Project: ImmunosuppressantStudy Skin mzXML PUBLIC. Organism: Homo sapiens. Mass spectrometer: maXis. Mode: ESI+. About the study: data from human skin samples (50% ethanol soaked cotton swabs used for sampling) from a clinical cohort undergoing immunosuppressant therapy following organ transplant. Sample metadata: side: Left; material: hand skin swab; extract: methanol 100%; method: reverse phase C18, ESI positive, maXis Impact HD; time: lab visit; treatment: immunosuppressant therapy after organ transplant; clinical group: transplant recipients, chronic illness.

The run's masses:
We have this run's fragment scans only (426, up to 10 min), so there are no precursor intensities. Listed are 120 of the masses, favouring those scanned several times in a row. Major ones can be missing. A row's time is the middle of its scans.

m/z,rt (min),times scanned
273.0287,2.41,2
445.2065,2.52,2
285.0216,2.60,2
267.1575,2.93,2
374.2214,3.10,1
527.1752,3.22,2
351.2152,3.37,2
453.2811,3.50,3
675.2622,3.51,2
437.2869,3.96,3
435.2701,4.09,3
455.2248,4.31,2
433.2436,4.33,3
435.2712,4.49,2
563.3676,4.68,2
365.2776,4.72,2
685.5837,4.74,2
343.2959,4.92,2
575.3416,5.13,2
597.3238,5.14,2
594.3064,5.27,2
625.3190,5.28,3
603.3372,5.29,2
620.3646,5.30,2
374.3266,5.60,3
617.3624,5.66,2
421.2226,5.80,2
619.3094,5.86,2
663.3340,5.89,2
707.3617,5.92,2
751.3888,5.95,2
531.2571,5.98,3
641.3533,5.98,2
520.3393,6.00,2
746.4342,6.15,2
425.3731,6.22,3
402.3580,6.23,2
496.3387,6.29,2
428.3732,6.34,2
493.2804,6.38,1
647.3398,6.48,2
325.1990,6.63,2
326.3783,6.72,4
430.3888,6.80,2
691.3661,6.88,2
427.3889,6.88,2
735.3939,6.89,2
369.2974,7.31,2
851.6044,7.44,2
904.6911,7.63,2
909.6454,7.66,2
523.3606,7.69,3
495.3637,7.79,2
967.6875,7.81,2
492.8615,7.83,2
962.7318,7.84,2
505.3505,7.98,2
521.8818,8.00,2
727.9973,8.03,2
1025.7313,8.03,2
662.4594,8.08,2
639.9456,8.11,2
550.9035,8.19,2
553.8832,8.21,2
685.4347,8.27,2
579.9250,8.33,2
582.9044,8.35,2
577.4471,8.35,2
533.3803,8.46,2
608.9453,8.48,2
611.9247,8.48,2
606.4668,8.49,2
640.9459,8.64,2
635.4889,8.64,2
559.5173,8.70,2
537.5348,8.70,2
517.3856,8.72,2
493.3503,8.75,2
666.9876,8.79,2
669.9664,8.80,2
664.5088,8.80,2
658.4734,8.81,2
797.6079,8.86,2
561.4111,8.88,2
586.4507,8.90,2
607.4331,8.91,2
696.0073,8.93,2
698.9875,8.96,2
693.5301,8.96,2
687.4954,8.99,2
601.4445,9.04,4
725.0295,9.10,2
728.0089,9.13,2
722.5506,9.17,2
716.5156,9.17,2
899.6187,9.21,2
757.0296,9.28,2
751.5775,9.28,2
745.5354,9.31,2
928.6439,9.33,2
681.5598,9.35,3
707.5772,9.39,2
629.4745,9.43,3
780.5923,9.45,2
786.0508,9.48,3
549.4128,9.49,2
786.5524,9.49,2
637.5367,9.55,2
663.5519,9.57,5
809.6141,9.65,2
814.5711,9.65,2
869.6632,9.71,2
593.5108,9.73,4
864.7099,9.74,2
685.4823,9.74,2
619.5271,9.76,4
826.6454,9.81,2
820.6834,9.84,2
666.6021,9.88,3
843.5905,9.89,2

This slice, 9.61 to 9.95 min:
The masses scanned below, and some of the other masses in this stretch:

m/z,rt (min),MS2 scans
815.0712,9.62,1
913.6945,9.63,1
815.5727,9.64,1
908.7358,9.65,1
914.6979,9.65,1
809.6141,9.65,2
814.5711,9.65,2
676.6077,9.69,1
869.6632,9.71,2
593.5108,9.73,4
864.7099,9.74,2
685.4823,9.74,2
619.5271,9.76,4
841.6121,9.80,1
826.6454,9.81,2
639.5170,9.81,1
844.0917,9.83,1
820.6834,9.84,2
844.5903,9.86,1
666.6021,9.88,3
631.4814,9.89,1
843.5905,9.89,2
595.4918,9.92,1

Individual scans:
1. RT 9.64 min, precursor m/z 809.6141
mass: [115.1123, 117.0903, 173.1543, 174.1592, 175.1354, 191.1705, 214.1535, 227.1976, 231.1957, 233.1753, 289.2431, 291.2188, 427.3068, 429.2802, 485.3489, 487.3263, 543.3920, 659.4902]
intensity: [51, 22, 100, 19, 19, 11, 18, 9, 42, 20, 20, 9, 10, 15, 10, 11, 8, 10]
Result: Low-mass fragments fit 173.1543 C10H21O2+, 115.1123 C7H15O+.

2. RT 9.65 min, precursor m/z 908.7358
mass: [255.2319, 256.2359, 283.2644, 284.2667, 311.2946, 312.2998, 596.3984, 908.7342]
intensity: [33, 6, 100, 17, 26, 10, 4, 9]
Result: C50H102NO12+; most likely C50H98O12 as [M+NH4]+. No structure assigned.
Candidates for C50H98O12 [M+NH4]+, with the chance of each:
  CCCCCCCCCCCCCCCC(=O)OCCOCCOCCOCCOCCOCCOCCOCCOCCOC(=O)CCCCCCCCCCCCCCC (0.48)
  other (0.52)
Assigned peaks:
  255.2319 C16H31O2+
  283.2644 C18H35O2+
  311.2946 C20H39O2+
  596.3984 C29H58NO11+
  908.7342 precursor

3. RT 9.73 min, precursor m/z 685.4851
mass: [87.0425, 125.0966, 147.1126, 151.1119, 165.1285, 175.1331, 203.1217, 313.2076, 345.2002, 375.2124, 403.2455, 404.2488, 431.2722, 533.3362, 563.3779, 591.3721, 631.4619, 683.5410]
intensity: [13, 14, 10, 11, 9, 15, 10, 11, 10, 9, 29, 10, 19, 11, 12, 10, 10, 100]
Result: Low-mass fragments fit 165.1285 C11H17O+, 147.1126 C6H15N2O2+, 125.0966 C8H13O+.

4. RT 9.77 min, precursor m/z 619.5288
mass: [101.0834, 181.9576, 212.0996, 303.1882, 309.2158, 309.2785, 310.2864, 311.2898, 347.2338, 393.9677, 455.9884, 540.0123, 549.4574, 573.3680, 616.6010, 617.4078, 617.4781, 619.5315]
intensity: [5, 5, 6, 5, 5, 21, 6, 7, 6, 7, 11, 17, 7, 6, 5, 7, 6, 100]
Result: Ion formula probably C39H71O5+.

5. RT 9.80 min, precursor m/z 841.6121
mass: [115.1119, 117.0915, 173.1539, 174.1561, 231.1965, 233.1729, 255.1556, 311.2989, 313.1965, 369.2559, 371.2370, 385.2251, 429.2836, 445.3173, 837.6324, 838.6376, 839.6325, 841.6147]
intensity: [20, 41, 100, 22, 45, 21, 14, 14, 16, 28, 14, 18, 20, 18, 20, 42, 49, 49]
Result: Low-mass fragments fit 117.0915 C6H13O2+.

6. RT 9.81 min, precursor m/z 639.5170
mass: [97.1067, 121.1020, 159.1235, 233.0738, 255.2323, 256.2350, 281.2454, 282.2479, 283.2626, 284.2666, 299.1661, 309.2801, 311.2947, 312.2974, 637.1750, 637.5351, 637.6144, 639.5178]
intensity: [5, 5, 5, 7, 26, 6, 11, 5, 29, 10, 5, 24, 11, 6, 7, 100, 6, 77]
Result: Low-mass fragments fit 159.1235 C6H15N4O+, 121.1020 C9H13+.

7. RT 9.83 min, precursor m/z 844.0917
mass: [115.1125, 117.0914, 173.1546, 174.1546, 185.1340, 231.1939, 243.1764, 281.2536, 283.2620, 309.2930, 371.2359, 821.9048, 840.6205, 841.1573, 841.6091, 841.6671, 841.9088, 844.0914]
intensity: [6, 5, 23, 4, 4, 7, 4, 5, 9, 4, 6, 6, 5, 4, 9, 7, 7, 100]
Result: Low-mass fragments fit 173.1546 C10H21O2+, 117.0914 C6H13O2+, 115.1125 C7H15O+.

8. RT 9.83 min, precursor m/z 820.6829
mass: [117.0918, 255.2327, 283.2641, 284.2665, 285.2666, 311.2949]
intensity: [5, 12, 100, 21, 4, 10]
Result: [M+NH4]+ of C46H90O10; a weak lead is CCCCCCCCCCCCCCCC(=O)OCCOCCOCCOCCOCCOCCOCCOC(=O)CCCCCCCCCCCCCCC or something close to it.
Assigned peaks:
  117.0918 C6H13O2+
  255.2327 C16H31O2+
  283.2641 C18H35O2+
  311.2949 C20H39O2+

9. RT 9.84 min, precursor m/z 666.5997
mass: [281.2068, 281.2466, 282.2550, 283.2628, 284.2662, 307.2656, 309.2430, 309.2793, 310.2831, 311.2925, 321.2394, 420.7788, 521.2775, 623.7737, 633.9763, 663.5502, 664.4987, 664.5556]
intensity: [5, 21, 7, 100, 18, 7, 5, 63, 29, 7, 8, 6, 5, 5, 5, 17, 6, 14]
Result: Ion formula probably C41H80NO5+. A better scan would help confirm this.
Assigned peaks:
  281.2466 C18H33O2+
  283.2628 C18H35O2+
  309.2430 C19H33O3+
  309.2793 C20H37O2+
  311.2925 C20H39O2+

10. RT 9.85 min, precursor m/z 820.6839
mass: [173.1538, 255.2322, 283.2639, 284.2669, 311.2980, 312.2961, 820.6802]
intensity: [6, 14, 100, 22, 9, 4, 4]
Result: [M+NH4]+ of C46H90O10; a weak lead is CCCCCCCCCCCCCCCC(=O)OCCOCCOCCOCCOCCOCCOCCOC(=O)CCCCCCCCCCCCCCC or something close to it.
Assigned peaks:
  173.1538 C10H21O2+
  255.2322 C16H31O2+
  283.2639 C18H35O2+
  820.6802 precursor

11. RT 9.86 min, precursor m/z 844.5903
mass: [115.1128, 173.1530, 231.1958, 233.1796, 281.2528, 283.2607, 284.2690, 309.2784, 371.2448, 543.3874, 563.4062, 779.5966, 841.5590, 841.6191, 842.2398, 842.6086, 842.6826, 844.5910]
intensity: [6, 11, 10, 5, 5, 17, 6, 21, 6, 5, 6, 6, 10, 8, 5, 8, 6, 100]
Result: Low-mass fragments fit 115.1128 C7H15O+.

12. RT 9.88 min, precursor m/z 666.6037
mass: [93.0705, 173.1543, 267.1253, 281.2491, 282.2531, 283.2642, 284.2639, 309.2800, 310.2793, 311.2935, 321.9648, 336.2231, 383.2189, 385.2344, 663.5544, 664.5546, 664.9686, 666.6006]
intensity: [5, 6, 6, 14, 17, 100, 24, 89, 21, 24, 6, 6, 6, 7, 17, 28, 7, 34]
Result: C41H80NO5+; most likely C41H80NO5 as [M]+. No structure assigned.
Candidates for C41H80NO5 [M]+, with the chance of each:
  CCCCCCCCC=CCCCCCCCC(=O)OCC[N+](C)(CCO)CCOC(=O)CCCCCCCCCCCCCCC (in silico) (0.20)
  other (0.80)
Assigned peaks:
  93.0705 C7H9+
  173.1543 C10H21O2+
  281.2491 C18H33O2+
  283.2642 C18H35O2+
  309.2800 C20H37O2+
  311.2935 C20H39O2+
  666.6006 precursor

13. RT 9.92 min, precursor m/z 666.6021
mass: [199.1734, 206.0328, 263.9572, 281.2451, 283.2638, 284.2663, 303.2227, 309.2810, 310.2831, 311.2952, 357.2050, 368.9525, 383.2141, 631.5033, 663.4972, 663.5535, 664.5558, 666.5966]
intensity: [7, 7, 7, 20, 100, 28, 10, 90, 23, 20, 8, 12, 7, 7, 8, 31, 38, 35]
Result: Ion formula probably C41H80NO5+.

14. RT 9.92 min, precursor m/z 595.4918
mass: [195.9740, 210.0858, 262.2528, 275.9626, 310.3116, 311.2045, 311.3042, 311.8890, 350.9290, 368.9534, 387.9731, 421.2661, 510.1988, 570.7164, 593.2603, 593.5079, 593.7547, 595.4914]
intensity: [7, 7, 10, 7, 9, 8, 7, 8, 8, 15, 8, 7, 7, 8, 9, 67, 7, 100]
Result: Ion formula probably C34H68NaO6+. This ion alone may not settle the call.

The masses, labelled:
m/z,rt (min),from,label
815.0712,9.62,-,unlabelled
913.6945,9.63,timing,probably [M+Na]+ of the molecule that gives 908.7358 (C50H98O12)
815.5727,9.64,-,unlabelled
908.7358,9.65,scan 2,probably C50H98O12 [M+NH4]+
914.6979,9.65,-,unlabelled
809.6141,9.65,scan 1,unlabelled
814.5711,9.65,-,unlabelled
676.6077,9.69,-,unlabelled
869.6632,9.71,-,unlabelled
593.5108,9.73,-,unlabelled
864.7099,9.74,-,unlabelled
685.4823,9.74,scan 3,unlabelled
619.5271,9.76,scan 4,tentatively C39H71O5+
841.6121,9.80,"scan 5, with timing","probably [M+K]+ of the molecule that gives 820.6834 (C46H90O10), usually a lab contaminant"
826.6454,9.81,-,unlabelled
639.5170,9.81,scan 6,unlabelled
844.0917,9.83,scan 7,unlabelled
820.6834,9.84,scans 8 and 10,"tentatively CCCCCCCCCCCCCCCC(=O)OCCOCCOCCOCCOCCOCCOCCOC(=O)CCCCCCCCCCCCCCC or an isomer, C46H90O10 [M+NH4]+, usually a lab contaminant"
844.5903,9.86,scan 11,unlabelled
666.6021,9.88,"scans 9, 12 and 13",probably C41H80NO5 [M]+
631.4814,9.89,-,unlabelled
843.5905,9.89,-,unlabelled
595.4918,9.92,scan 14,tentatively C34H68NaO6+

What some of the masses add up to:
- At 9.65 min, 2 masses probably come from one molecule, C50H98O12: 908.7358 [M+NH4]+ and 913.6945 [M+Na]+.
- At 9.84 min, 2 masses probably come from one molecule, tentatively CCCCCCCCCCCCCCCC(=O)OCCOCCOCCOCCOCCOCCOCCOC(=O)CCCCCCCCCCCCCCC or an isomer (C46H90O10), usually a lab contaminant: 820.6834 [M+NH4]+ and 841.6121 [M+K]+.